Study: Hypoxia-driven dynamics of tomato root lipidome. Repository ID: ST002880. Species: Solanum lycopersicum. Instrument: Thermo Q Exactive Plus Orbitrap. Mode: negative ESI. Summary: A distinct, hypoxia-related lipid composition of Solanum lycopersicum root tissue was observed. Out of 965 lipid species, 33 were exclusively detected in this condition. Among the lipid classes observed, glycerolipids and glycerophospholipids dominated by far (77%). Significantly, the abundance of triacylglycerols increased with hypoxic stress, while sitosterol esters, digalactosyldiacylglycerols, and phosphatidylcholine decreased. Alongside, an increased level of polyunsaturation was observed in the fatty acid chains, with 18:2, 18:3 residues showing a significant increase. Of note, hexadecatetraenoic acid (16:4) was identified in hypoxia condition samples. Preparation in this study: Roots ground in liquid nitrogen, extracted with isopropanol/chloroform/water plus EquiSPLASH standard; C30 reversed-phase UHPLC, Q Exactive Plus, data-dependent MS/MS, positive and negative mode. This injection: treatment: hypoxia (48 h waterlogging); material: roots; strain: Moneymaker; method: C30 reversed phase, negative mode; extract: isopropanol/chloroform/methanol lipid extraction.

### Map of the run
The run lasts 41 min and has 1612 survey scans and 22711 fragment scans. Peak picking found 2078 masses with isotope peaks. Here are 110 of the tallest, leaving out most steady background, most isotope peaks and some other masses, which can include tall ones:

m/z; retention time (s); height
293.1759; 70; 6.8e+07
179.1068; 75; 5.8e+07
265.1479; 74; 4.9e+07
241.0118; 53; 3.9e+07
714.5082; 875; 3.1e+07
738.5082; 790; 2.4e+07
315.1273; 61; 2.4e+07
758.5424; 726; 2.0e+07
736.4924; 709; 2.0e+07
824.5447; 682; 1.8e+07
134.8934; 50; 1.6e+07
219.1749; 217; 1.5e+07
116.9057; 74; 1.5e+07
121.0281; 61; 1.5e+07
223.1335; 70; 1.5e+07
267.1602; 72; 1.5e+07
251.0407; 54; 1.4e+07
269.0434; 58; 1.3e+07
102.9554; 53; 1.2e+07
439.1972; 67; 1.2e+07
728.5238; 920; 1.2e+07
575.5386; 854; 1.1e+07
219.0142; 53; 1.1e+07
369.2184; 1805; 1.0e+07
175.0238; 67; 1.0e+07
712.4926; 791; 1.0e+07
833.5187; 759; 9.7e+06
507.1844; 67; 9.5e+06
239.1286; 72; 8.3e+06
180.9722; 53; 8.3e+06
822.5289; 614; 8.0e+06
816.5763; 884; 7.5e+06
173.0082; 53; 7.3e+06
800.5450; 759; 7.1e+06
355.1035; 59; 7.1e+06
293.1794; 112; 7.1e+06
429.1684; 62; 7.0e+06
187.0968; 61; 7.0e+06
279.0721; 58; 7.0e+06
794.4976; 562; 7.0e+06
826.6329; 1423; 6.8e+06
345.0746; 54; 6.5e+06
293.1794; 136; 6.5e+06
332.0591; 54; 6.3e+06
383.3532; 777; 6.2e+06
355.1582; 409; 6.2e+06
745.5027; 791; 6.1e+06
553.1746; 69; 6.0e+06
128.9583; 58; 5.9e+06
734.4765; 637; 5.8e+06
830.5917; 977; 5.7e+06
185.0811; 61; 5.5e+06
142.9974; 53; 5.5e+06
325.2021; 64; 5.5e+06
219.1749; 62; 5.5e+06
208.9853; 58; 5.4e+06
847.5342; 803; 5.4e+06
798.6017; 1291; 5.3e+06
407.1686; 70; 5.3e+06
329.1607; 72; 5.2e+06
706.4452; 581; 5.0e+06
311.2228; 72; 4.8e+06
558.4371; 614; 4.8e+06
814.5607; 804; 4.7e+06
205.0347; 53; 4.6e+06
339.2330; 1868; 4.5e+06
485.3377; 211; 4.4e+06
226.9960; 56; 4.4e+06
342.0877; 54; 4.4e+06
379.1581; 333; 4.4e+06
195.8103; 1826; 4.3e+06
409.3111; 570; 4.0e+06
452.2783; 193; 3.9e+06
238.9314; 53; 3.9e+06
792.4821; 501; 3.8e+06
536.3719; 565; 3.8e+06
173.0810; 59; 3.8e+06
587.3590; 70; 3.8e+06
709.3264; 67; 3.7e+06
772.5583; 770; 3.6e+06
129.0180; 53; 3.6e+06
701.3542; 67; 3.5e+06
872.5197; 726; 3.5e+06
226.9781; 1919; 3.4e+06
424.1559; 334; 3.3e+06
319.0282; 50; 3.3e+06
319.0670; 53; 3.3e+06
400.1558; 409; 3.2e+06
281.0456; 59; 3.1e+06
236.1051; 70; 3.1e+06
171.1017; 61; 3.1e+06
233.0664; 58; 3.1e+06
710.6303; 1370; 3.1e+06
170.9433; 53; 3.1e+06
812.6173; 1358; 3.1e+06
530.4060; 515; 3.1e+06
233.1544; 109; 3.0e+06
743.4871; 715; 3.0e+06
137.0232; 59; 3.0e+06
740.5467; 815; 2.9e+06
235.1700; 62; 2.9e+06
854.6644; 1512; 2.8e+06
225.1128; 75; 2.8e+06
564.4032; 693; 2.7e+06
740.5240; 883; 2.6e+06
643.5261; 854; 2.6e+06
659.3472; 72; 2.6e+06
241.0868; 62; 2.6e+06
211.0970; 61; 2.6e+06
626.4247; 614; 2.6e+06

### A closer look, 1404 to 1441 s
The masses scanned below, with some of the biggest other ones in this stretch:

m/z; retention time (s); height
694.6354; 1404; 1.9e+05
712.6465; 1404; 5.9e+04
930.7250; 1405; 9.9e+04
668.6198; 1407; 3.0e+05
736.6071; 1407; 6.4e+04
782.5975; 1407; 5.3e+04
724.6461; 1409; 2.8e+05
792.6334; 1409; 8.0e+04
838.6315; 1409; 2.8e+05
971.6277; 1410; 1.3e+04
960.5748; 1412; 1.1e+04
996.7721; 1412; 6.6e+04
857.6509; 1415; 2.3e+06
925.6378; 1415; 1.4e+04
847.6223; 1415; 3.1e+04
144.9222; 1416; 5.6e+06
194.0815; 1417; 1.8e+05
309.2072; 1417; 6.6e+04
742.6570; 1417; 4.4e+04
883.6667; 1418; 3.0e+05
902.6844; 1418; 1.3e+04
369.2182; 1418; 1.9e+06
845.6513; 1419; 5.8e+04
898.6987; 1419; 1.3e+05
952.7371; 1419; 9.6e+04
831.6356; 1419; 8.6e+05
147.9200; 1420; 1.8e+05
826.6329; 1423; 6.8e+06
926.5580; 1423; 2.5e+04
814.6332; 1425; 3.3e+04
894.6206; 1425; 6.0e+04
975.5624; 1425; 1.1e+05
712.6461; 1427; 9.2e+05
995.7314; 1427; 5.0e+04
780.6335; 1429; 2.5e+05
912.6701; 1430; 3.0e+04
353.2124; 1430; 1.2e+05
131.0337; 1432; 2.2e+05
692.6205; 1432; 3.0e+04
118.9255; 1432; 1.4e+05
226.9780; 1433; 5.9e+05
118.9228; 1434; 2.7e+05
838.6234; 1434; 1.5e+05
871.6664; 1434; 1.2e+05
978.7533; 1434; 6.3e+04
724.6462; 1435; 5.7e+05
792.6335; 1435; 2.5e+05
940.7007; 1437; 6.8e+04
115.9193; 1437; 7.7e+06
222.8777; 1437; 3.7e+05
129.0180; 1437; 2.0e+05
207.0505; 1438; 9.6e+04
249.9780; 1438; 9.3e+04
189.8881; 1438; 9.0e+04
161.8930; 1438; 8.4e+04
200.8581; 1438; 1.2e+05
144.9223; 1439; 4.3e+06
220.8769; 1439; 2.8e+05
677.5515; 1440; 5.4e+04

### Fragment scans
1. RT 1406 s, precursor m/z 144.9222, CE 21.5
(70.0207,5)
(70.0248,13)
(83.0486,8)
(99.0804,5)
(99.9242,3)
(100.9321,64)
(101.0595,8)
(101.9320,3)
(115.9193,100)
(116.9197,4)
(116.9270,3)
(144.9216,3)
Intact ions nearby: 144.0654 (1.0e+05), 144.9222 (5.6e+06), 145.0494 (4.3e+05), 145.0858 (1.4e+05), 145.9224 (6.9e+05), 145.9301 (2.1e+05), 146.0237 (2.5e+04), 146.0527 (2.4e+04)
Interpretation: Reads as inorganic or metal-containing ion. (p = 0.80)

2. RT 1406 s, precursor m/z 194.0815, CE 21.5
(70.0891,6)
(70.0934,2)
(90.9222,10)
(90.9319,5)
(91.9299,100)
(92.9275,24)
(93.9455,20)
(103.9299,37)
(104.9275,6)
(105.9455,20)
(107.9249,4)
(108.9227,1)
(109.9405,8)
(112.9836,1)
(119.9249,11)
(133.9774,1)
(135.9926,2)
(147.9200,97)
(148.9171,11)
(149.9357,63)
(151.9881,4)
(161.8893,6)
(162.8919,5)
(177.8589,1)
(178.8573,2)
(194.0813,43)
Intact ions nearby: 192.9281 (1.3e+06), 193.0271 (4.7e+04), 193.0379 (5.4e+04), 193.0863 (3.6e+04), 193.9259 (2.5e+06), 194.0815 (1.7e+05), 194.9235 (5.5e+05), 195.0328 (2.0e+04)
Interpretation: Reads as inorganic or metal-containing ion. (p = 0.80) The spectrum may be mixed.

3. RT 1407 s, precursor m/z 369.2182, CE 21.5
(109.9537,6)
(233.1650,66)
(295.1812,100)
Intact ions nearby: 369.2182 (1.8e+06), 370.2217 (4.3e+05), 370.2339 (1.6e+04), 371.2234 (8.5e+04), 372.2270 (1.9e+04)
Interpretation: Ion formula probably C22H29N2O3-. This scan alone may not settle the call. (p = 0.82)

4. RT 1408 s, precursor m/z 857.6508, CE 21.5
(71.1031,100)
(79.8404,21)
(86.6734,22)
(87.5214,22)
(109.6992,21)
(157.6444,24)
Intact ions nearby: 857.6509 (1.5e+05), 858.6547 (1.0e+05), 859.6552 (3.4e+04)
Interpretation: Ion formula probably C52H89O9-. This scan alone may not settle the call. Much of the strong signal is not assigned to this ion.

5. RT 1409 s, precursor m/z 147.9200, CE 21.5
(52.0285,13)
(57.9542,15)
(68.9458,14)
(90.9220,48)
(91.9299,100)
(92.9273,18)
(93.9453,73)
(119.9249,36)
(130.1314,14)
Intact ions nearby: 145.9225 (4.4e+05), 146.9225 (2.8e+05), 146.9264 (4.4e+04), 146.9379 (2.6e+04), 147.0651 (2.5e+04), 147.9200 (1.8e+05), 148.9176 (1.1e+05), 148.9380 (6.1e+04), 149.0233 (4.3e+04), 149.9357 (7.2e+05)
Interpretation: Reads as inorganic or metal-containing ion. (p = 0.80)

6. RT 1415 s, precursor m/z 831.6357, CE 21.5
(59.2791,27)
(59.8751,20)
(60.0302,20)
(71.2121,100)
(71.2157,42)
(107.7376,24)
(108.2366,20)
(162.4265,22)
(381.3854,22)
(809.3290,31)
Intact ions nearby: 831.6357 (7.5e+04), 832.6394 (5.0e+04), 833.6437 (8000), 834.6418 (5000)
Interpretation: Ion formula probably C50H87O9-. This scan alone may not settle the call. Much of the strong signal is not assigned to this ion.

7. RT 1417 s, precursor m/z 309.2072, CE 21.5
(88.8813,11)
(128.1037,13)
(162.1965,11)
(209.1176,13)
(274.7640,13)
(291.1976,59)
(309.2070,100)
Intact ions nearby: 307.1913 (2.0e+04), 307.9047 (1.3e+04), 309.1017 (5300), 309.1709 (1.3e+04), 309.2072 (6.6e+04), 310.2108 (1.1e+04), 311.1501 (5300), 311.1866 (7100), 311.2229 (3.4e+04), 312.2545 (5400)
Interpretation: The ion is C18H29O4-.

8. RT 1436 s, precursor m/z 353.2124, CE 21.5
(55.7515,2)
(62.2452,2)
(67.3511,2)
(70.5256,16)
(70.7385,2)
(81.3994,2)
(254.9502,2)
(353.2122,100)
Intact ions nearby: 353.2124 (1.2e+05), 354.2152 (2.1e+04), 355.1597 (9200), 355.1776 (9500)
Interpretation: Ion formula probably C23H29O3-. This scan alone may not settle the call.

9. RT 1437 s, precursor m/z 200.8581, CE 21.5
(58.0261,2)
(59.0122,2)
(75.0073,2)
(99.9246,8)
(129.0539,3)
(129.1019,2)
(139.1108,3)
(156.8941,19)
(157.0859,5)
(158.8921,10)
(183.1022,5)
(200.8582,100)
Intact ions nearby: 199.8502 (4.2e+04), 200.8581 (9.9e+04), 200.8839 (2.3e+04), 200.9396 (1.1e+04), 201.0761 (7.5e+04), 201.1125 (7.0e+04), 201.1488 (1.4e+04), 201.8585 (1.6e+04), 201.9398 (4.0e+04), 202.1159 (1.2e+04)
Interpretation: Reads as inorganic or metal-containing ion. (p = 0.80) The spectrum may be mixed.

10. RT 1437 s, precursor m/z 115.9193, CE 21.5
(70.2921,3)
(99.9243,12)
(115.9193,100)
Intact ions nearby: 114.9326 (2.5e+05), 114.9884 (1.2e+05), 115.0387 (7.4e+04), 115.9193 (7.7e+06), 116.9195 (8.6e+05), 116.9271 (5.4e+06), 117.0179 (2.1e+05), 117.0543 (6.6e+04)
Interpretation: Reads as inorganic or metal-containing ion. This scan alone may not settle the call. (p = 0.78)

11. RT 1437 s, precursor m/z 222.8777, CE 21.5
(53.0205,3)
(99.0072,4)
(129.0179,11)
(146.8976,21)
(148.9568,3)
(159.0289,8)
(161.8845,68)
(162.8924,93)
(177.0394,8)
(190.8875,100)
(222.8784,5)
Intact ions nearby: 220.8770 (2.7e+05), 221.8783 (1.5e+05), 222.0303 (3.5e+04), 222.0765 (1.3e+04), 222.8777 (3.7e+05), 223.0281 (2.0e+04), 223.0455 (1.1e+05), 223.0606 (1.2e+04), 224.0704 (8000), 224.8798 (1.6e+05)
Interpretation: Reads as inorganic or metal-containing ion. (p = 0.80)

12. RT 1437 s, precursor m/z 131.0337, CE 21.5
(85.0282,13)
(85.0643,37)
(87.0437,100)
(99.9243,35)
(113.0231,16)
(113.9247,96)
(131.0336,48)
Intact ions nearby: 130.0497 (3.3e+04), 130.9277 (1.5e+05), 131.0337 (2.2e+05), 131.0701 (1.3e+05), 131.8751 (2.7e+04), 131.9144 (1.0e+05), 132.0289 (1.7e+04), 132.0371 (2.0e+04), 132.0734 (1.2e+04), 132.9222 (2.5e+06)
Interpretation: Mass differences fit CO2 to 87.0437. The spectrum may be mixed.

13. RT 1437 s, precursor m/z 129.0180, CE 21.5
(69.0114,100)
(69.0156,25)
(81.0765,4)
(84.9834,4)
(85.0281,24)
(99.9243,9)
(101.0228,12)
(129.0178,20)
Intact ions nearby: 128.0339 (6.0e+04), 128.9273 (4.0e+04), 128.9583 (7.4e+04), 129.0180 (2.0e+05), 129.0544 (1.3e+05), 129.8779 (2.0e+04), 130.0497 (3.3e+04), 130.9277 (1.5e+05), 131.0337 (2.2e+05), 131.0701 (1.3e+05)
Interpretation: Reads as inorganic or metal-containing ion. This scan alone may not settle the call. (p = 0.78) The spectrum may be mixed.

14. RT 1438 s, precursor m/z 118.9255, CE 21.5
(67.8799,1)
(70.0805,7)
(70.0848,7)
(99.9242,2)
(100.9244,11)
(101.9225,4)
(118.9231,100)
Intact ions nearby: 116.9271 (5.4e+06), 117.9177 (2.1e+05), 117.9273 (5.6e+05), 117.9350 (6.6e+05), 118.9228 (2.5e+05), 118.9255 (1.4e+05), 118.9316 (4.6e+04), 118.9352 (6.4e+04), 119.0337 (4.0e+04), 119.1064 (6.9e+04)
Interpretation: Reads as inorganic or metal-containing ion. (p = 0.80) The spectrum may be mixed.

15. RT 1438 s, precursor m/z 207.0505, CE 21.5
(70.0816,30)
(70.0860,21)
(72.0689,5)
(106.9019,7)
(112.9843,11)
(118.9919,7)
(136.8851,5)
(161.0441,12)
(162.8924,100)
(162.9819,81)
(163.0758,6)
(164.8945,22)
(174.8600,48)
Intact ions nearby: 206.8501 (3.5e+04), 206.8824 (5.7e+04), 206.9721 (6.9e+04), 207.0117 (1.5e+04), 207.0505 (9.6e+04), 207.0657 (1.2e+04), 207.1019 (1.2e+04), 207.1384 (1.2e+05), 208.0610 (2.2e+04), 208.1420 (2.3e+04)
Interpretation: Reads as inorganic or metal-containing ion. (p = 0.80) The spectrum may be mixed.

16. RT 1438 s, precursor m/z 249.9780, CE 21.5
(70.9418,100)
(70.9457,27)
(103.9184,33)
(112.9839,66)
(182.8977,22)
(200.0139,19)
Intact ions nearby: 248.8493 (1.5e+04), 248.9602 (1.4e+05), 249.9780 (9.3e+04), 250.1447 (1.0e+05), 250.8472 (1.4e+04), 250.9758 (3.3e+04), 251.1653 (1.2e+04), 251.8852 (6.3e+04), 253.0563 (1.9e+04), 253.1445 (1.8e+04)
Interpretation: Reads as inorganic or metal-containing ion. (p = 0.65) The spectrum may be mixed.

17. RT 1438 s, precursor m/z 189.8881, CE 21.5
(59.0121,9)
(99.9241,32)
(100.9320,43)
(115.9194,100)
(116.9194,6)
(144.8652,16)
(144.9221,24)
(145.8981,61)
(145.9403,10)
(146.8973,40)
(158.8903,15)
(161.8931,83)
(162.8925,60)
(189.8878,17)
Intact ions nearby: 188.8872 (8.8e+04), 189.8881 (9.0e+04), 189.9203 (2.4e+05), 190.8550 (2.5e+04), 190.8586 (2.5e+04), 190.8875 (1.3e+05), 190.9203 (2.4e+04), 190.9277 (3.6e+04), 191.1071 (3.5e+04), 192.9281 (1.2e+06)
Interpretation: Reads as inorganic or metal-containing ion. (p = 0.80) The spectrum may be mixed.

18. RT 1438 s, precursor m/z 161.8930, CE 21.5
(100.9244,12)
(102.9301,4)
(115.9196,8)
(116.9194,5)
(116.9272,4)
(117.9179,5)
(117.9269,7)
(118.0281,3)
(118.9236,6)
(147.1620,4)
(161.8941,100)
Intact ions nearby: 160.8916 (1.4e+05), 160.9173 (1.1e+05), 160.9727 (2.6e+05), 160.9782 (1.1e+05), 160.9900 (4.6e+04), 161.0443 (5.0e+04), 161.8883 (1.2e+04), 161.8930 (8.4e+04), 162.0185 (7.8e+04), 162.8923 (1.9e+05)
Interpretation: Reads as inorganic or metal-containing ion. (p = 0.80) The spectrum may be mixed.

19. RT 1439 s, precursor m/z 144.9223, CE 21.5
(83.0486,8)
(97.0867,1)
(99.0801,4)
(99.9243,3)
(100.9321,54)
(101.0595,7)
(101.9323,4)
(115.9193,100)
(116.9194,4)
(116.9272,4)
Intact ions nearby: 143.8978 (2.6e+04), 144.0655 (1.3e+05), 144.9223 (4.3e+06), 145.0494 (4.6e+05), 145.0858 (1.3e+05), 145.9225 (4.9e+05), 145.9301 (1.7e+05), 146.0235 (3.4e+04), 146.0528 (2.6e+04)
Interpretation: Reads as inorganic or metal-containing ion. (p = 0.80)

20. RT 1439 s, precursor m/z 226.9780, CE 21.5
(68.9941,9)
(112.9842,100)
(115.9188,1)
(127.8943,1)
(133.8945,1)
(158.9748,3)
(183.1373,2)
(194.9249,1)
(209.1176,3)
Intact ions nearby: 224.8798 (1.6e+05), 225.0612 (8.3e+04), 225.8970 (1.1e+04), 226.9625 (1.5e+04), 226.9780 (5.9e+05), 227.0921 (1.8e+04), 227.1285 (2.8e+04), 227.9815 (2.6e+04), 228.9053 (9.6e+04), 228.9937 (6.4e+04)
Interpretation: Reads as inorganic or metal-containing ion. This scan alone may not settle the call. (p = 0.78)

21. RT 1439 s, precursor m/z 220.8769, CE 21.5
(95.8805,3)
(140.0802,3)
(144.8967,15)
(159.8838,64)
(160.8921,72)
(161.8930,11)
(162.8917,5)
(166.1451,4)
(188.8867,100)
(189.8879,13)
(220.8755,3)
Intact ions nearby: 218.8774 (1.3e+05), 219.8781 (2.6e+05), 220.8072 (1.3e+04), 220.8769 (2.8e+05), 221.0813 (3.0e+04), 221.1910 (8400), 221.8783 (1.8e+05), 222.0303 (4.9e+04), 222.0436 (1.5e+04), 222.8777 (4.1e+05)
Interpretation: Reads as inorganic or metal-containing ion. (p = 0.80)

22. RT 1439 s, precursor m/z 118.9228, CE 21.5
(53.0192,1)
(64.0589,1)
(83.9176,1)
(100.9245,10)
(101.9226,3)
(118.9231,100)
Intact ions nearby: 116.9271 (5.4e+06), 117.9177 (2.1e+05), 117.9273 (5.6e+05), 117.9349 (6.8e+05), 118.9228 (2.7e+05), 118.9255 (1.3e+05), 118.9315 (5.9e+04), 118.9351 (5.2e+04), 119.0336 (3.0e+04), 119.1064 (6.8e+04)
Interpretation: Reads as inorganic or metal-containing ion. (p = 0.65) The spectrum may be mixed.

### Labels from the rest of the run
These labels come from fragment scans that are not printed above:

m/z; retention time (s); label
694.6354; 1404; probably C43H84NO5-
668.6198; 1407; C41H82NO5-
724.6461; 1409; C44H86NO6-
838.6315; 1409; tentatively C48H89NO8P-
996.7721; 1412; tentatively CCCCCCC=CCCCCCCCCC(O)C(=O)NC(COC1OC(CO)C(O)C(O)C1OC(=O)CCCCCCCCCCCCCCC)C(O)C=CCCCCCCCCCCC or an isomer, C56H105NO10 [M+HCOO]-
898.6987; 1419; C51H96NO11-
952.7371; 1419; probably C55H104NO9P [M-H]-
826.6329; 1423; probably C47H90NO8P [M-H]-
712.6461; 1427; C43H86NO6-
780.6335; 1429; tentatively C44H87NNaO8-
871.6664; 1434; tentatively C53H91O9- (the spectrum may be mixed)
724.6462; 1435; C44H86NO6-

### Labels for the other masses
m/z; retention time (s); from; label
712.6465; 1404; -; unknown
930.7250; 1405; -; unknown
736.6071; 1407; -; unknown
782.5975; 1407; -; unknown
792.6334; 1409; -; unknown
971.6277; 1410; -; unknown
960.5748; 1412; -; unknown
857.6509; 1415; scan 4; tentatively C52H89O9- (the spectrum may be mixed), which with 847.6223 and 925.6378 fits [M+HCOO]- of C51H88O7
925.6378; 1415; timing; probably [M+HCOO+HCOONa]- of the molecule that gives 857.6509 (tentatively C51H88O7)
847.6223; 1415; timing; probably [M+Cl]- of the molecule that gives 857.6509 (tentatively C51H88O7)
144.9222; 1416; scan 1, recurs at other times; probably an inorganic or metal-containing ion (perhaps background, or a peak's tail)
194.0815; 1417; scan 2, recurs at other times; probably an inorganic or metal-containing ion (perhaps background, or a peak's tail)
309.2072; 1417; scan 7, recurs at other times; probably C18H29O4- (perhaps background, or a peak's tail)
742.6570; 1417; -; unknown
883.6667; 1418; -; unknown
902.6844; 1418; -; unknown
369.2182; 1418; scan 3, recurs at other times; tentatively C22H29N2O3- (perhaps background, or a peak's tail)
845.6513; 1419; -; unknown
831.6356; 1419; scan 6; tentatively C50H87O9- (the spectrum may be mixed)
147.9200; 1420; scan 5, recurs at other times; probably an inorganic or metal-containing ion (perhaps background, or a peak's tail)
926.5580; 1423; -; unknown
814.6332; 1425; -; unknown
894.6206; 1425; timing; probably [M-H+HCOONa]- of the molecule that gives 826.6329 (C47H90NO8P)
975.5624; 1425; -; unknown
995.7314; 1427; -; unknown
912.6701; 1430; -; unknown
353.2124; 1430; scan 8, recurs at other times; tentatively C23H29O3- (perhaps background, or a peak's tail)
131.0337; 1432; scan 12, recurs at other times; unknown (perhaps background, or a peak's tail)
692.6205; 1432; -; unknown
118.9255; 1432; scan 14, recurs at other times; probably an inorganic or metal-containing ion (perhaps background, or a peak's tail)
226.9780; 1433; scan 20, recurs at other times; probably an inorganic or metal-containing ion (perhaps background, or a peak's tail)
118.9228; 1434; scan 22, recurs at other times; probably an inorganic or metal-containing ion (perhaps background, or a peak's tail)
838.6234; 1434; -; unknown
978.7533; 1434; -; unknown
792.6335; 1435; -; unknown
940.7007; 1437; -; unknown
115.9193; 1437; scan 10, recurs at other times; probably an inorganic or metal-containing ion (perhaps background, or a peak's tail)
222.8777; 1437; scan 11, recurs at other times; probably an inorganic or metal-containing ion (perhaps background, or a peak's tail)
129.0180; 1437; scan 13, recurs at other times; probably an inorganic or metal-containing ion (perhaps background, or a peak's tail)
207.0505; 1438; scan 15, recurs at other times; probably an inorganic or metal-containing ion (perhaps background, or a peak's tail)
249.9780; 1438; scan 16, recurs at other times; probably an inorganic or metal-containing ion (perhaps background, or a peak's tail)
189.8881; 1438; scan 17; probably an inorganic or metal-containing ion
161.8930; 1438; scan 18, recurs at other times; probably an inorganic or metal-containing ion (perhaps background, or a peak's tail)
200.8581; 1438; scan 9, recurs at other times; probably an inorganic or metal-containing ion (perhaps background, or a peak's tail)
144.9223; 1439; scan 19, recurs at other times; probably an inorganic or metal-containing ion (perhaps background, or a peak's tail)
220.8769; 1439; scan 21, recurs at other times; probably an inorganic or metal-containing ion (perhaps background, or a peak's tail)
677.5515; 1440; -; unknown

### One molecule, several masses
- At 1415 s, 3 masses probably come from one molecule, C51H88O7: 857.6509 [M+HCOO]-, 847.6223 [M+Cl]- and 925.6378 [M+HCOO+HCOONa]-.
- At 1423 s, 2 masses probably come from one molecule, C47H90NO8P: 826.6329 [M-H]- and 894.6206 [M-H+HCOONa]-.